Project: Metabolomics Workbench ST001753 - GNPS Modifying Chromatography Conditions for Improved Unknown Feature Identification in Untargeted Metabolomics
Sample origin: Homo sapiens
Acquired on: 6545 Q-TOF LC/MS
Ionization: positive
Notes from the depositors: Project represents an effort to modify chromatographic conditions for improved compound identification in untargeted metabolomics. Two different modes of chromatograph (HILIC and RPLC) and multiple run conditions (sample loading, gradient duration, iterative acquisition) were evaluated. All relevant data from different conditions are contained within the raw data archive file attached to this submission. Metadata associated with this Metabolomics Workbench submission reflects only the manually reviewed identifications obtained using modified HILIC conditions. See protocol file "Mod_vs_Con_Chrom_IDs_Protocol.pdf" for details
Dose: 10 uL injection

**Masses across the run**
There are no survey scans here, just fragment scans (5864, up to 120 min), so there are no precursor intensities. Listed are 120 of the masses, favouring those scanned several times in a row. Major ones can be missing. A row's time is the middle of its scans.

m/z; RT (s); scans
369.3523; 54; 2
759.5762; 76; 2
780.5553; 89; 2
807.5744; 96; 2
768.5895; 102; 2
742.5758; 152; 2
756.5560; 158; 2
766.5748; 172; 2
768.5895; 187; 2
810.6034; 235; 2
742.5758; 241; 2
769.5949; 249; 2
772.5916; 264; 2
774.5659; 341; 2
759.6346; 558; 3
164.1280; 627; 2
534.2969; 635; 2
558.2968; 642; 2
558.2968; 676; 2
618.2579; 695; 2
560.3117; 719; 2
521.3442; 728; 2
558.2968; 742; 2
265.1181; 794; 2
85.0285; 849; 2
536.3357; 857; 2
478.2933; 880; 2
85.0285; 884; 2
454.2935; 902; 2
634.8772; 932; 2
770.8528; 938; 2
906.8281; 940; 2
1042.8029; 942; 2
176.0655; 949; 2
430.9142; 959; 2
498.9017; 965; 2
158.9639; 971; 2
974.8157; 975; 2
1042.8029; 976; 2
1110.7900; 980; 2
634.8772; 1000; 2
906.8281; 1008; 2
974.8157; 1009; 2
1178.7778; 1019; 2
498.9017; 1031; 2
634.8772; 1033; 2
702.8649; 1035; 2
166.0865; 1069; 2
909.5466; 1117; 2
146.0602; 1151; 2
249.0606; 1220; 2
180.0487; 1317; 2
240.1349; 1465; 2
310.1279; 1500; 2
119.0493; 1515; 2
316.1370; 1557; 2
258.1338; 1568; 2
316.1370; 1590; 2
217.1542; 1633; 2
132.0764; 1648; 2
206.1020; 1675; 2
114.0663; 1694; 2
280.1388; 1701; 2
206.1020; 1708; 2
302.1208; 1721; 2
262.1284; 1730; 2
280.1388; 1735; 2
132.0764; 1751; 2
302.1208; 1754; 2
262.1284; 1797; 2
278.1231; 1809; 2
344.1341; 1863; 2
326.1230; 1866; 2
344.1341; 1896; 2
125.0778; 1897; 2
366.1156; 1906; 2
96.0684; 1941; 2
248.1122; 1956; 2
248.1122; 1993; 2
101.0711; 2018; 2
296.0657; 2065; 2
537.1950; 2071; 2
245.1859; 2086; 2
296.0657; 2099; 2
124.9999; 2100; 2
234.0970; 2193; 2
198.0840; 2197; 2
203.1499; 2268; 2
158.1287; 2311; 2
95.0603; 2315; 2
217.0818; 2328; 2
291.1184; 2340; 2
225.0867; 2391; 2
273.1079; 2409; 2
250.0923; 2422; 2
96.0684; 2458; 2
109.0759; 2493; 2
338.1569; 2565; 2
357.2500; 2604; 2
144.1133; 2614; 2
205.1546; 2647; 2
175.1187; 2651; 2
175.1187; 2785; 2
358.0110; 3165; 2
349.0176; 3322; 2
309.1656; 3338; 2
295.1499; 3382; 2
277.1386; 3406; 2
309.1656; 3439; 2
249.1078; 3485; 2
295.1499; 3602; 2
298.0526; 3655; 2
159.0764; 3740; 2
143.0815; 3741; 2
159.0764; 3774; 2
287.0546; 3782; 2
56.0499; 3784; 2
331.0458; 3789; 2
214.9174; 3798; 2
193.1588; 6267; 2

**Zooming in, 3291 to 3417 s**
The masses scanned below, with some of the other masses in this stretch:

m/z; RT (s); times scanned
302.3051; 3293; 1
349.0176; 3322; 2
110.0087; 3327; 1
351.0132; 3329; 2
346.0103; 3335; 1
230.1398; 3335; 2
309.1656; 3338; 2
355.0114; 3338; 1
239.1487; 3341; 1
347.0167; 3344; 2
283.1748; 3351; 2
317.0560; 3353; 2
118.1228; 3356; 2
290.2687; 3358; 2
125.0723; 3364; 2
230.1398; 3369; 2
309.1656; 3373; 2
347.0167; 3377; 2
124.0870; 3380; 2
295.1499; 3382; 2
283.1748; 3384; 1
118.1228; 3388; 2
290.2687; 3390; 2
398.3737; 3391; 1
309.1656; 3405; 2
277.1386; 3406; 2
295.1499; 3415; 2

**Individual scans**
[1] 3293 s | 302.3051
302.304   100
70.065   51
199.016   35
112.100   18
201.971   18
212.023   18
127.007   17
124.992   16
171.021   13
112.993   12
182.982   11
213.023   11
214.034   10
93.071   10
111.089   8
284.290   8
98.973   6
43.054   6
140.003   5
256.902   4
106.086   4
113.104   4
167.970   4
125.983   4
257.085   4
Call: Ion formula probably C18H40NO2+. Some main peaks are unassigned, so the spectrum may be mixed.

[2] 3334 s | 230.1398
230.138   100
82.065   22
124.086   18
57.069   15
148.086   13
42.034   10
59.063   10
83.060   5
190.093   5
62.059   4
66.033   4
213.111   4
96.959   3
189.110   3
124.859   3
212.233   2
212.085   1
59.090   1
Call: The ion is C12H16N5+. (p = 0.92). Likely class: Diazines. This scan alone may not settle the call.
Peaks: 230.138 C12H16N5+ precursor; 83.060 C4H7N2+; 82.065 C5H8N+; 66.033 C4H4N+; 57.069 C4H9+; 42.034 C2H4N+

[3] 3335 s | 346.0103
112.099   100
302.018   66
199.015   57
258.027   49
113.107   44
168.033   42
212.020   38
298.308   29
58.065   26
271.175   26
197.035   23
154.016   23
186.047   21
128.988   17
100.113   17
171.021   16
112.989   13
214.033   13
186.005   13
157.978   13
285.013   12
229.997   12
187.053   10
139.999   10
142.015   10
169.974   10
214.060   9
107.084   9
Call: Small ions: 113.107 C6H13N2+, 58.065 C3H8N+.

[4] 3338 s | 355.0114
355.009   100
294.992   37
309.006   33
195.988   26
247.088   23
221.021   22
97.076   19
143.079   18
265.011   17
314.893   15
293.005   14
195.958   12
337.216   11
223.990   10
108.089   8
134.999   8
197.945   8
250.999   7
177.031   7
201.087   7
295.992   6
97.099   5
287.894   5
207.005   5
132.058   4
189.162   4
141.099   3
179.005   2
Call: Ion formula probably C15H10ClF2N2O2S+.

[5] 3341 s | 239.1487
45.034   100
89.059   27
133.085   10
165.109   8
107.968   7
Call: [M+H]+ of C10H22O6; probably pentaethylene glycol, OCCOCCOCCOCCOCCO or a near isomer. (p = 0.80).
Peaks: 133.085 C6H13O3+; 89.059 C4H9O2+; 45.034 C2H5O+
Ranked candidates for C10H22O6 [M+H]+: pentaethylene glycol, OCCOCCOCCOCCOCCO (0.38); something else (0.62)

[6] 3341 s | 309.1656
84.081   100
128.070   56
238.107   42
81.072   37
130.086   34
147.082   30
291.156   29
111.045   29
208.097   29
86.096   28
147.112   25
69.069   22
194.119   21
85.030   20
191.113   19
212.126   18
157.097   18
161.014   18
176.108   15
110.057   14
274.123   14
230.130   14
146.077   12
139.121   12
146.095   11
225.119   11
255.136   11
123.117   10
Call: [M+H]+ of C12H24N2O7; best candidate, uncertain: fructosyl-lysine, NC(CCCCNCC(=O)C(O)C(O)C(O)CO)C(=O)O. (p = 0.58).
Peaks: 291.156 C12H23N2O6+ (H2O lost); 238.107 C12H16NO4+; 208.097 C11H14NO3+; 157.097 C7H13N2O2+; 130.086 C6H12NO2+; 128.070 C6H10NO2+; 123.117 C9H15+; 111.045 C6H7O2+; 86.096 C5H12N+; 84.081 C5H10N+; 69.069 C5H9+
Ranked candidates for C12H24N2O7 [M+H]+: fructosyl-lysine, NC(CCCCNCC(=O)C(O)C(O)C(O)CO)C(=O)O (0.58); NCCCCC(NCC1(O)OCC(O)C(O)C1O)C(=O)O (0.04); something else (0.38)

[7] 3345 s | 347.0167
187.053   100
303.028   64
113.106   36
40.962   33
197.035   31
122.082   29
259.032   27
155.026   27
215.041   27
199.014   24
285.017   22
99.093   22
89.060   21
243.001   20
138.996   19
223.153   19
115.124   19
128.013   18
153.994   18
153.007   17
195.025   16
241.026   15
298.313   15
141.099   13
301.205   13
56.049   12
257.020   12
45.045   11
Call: Small ions: 122.082 C4H12NO3+, 89.060 C4H9O2+, 56.049 C3H6N+.

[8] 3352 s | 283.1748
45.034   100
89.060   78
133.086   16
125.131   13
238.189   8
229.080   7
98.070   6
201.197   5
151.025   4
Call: [M+H]+ of C12H26O7, probably Hexaethylene glycol, OCCOCCOCCOCCOCCOCCO. This scan alone may not settle the call. (p = 0.81).
Peaks: 133.086 C6H13O3+ (piece *CCOCCOCCO); 89.060 C4H9O2+ (piece *CCOCCO); 45.034 C2H5O+
Ranked candidates for C12H26O7 [M+H]+: Hexaethylene glycol, OCCOCCOCCOCCOCCOCCO (0.81); something else (0.19)

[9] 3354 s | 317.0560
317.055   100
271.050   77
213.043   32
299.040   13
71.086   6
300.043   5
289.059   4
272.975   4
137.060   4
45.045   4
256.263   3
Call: Tentative formulas, best first: C10H13N4O6S+ 0.40. Mass differences fit CH2O2 to 271.050. Small ions: 71.086 C5H11+.

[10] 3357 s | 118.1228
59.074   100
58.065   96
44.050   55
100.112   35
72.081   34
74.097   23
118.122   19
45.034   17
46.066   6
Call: [M+H]+ of C6H15NO, probably N,N-Diethylethanolamine, CCN(CC)CCO. (p = 0.80).
Peaks: 118.122 C6H16NO+ precursor; 100.112 C6H14N+ (H2O lost); 74.097 C4H12N+ (C2H4O lost); 72.081 C4H10N+ (C2H6O lost); 58.065 C3H8N+ (C3H8O lost); 46.066 C2H8N+ (C4H8O lost); 45.034 C2H5O+ (C4H11N lost); 44.050 C2H6N+ (C4H10O lost)
Ranked candidates for C6H15NO [M+H]+: N,N-Diethylethanolamine, CCN(CC)CCO (0.80); something else (0.20)

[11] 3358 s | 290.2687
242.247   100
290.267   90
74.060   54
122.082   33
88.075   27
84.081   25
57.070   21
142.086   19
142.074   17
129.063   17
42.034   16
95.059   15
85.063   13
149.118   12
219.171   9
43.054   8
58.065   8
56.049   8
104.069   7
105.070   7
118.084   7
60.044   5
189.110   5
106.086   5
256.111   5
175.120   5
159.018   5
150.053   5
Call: Ion formula probably C16H36NO3+. (p = 0.86).
Peaks: 290.267 C16H36NO3+ precursor; 242.247 C15H32NO+ (CH4O2 lost); 106.086 C4H12NO2+; 105.070 C8H9+; 88.075 C4H10NO+; 84.081 C5H10N+; 74.060 C3H8NO+; 60.044 C2H6NO+; 58.065 C3H8N+; 57.070 C4H9+; 56.049 C3H6N+; 43.054 C3H7+; 42.034 C2H4N+
Ranked candidates for C16H32O3 [M+NH4]+: 16-hydroxypalmitic acid, O=C(O)CCCCCCCCCCCCCCCO (0.26); something else (0.74)

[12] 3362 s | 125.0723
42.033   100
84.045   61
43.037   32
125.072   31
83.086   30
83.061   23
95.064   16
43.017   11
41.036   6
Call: Mass differences fit C2H2O to 83.061. Small ions: 84.045 C4H6NO+, 83.061 C4H7N2+, 43.017 C2H3O+, 42.033 C2H4N+.

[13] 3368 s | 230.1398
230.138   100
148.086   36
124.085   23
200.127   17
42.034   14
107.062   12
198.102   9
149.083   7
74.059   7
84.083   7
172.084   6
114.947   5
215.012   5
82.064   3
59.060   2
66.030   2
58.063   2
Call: Small ions: 82.064 C5H8N+, 74.059 C3H8NO+, 59.060 C2H7N2+, 42.034 C2H4N+.

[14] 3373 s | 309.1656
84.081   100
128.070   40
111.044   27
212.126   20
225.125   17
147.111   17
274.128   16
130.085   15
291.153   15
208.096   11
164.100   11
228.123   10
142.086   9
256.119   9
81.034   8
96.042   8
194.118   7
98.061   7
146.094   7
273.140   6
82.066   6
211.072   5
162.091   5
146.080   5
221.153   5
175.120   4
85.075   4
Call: Tentatively fructosyl-lysine, NC(CCCCNCC(=O)C(O)C(O)C(O)CO)C(=O)O or a related isomer (C12H24N2O7, [M+H]+). (p = 0.65). Likely class: Carboxylic acids and derivatives.
Peaks: 291.153 C12H23N2O6+ (H2O lost); 274.128 C12H20NO6+ (H2O + NH3 lost); 256.119 C12H18NO5+ (2 H2O + NH3 lost); 228.123 C11H18NO4+; 211.072 C9H11N2O4+; 208.096 C11H14NO3+; 194.118 C11H16NO2+; 162.091 C10H12NO+; 142.086 C7H12NO2+; 128.070 C6H10NO2+; 111.044 C6H7O2+; 84.081 C5H10N+; 82.066 C5H8N+; 81.034 C5H5O+
Ranked candidates for C12H24N2O7 [M+H]+: fructosyl-lysine, NC(CCCCNCC(=O)C(O)C(O)C(O)CO)C(=O)O (0.39); something else (0.61)

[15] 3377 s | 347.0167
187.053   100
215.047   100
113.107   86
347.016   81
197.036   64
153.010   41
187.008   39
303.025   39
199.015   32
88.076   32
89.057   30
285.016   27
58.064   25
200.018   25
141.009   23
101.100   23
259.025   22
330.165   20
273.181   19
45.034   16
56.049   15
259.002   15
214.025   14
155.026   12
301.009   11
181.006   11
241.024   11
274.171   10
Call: Ion formula probably C17H8NaO7+. This scan alone may not settle the call.

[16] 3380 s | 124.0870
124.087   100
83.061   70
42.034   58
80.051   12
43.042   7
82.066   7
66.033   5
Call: The ion is C6H10N3+. This scan alone may not settle the call.

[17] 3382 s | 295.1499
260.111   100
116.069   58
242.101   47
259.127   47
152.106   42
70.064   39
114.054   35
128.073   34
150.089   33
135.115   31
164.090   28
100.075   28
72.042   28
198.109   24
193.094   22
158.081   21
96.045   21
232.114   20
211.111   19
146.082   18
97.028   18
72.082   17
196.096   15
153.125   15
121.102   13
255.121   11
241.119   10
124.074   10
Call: The ion is C11H23N2O7+. This scan alone may not settle the call.

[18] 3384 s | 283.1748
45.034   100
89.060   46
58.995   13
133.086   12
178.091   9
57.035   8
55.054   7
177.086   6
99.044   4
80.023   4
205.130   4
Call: [M+H]+ of C12H26O7; best candidate, uncertain: Hexaethylene glycol, OCCOCCOCCOCCOCCOCCO. (p = 0.67). Likely class: Organooxygen compounds.
Peaks: 133.086 C6H13O3+; 99.044 C5H7O2+; 89.060 C4H9O2+; 55.054 C4H7+; 45.034 C2H5O+
Ranked candidates for C12H26O7 [M+H]+: Hexaethylene glycol, OCCOCCOCCOCCOCCOCCO (0.67); something else (0.33)

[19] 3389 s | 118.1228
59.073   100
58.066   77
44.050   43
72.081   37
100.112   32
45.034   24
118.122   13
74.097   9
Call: [M+H]+ of C6H15NO, probably N,N-Diethylethanolamine, CCN(CC)CCO. (p = 0.80). Likely class: Organonitrogen compounds.
Peaks: 118.122 C6H16NO+ precursor; 100.112 C6H14N+ (H2O lost); 74.097 C4H12N+ (C2H4O lost); 72.081 C4H10N+ (C2H6O lost); 58.066 C3H8N+ (C3H8O lost); 45.034 C2H5O+ (C4H11N lost); 44.050 C2H6N+ (C4H10O lost)
Ranked candidates for C6H15NO [M+H]+: N,N-Diethylethanolamine, CCN(CC)CCO (0.80); something else (0.20)

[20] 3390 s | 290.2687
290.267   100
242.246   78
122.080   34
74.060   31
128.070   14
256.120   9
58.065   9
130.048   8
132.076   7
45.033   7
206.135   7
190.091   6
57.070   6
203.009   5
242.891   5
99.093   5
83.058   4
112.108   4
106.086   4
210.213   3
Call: Ion formula probably C16H36NO3+. (p = 0.86).
Peaks: 290.267 C16H36NO3+ precursor; 242.246 C15H32NO+ (CH4O2 lost); 106.086 C4H12NO2+; 74.060 C3H8NO+; 58.065 C3H8N+; 57.070 C4H9+; 45.033 C2H5O+

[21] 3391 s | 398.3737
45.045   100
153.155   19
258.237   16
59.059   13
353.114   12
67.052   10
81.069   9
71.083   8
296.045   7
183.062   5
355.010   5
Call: Tentative formulas, best first: C23H48N3O2+ 0.09. Small ions: 81.069 C6H9+, 59.059 C2H7N2+.

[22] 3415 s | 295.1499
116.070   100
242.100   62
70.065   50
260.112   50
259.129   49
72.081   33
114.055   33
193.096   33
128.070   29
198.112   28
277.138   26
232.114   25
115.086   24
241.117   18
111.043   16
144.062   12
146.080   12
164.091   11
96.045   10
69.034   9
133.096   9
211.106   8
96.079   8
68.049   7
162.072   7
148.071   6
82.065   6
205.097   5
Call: Ion C11H23N2O7+, likely [M+H]+ of C11H22N2O7; structure open. (p = 0.97). Likely class: Carboxylic acids and derivatives.
Peaks: 277.138 C11H21N2O6+ (H2O lost); 260.112 C11H18NO6+ (H2O + NH3 lost); 259.129 C11H19N2O5+ (2 H2O lost); 241.117 C11H17N2O4+ (3 H2O lost); 211.106 C10H15N2O3+; 205.097 C11H13N2O2+; 198.112 C10H16NO3+; 164.091 C6H14NO4+; 133.096 C5H13N2O2+; 128.070 C6H10NO2+; 116.070 C5H10NO2+; 115.086 C5H11N2O+; 114.055 C5H8NO2+; 96.045 C5H6NO+; 82.065 C5H8N+; 72.081 C4H10N+; 70.065 C4H8N+; 69.034 C4H5O+; 68.049 C4H6N+
Ranked candidates for C11H22N2O7 [M+H]+: NCCCC(NCC(=O)C(O)C(O)C(O)CO)C(=O)O (0.15); NC(CCCNCC(=O)C(O)C(O)C(O)CO)C(=O)O (in silico) (0.12); NC(CCCNCC1(O)OCC(O)C(O)C1O)C(=O)O (0.04); something else (0.69)

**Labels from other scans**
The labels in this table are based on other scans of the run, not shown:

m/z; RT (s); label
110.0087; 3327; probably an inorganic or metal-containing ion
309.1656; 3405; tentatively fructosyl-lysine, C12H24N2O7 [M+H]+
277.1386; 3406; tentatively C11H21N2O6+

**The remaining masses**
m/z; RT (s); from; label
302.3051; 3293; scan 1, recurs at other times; tentatively C18H40NO2+ (the spectrum may be mixed) (perhaps background, or a peak's tail)
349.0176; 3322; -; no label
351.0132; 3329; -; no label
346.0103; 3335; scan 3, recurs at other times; no label (perhaps background, or a peak's tail)
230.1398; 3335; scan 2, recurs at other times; probably C12H16N5+ (perhaps background, or a peak's tail)
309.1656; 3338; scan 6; tentatively fructosyl-lysine, C12H24N2O7 [M+H]+
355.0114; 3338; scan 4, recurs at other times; tentatively C15H10ClF2N2O2S+ (perhaps background, or a peak's tail)
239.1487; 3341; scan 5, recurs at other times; likely pentaethylene glycol or an isomer, C10H22O6 [M+H]+, usually a lab contaminant (perhaps background, or a peak's tail)
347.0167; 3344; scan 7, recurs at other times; no label (perhaps background, or a peak's tail)
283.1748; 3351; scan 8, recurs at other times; likely Hexaethylene glycol, C12H26O7 [M+H]+, usually a lab contaminant (perhaps background, or a peak's tail)
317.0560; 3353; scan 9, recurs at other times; no label (perhaps background, or a peak's tail)
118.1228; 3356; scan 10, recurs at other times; likely N,N-Diethylethanolamine, C6H15NO [M+H]+, usually a lab contaminant (perhaps background, or a peak's tail)
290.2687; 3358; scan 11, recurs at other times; tentatively C16H36NO3+ (perhaps background, or a peak's tail)
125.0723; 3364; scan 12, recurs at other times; no label (perhaps background, or a peak's tail)
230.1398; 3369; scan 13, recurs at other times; no label (perhaps background, or a peak's tail)
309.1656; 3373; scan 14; tentatively fructosyl-lysine or an isomer, C12H24N2O7 [M+H]+
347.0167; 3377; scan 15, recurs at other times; tentatively C17H8NaO7+ (perhaps background, or a peak's tail)
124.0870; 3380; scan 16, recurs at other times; probably C6H10N3+ (perhaps background, or a peak's tail)
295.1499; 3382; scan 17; probably C11H23N2O7+
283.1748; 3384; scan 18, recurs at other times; tentatively Hexaethylene glycol, C12H26O7 [M+H]+, usually a lab contaminant (perhaps background, or a peak's tail)
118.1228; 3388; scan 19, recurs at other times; likely N,N-Diethylethanolamine, C6H15NO [M+H]+, usually a lab contaminant (perhaps background, or a peak's tail)
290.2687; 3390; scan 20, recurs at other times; tentatively C16H36NO3+ (perhaps background, or a peak's tail)
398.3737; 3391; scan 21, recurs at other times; no label (perhaps background, or a peak's tail)
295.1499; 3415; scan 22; probably C11H22N2O7 [M+H]+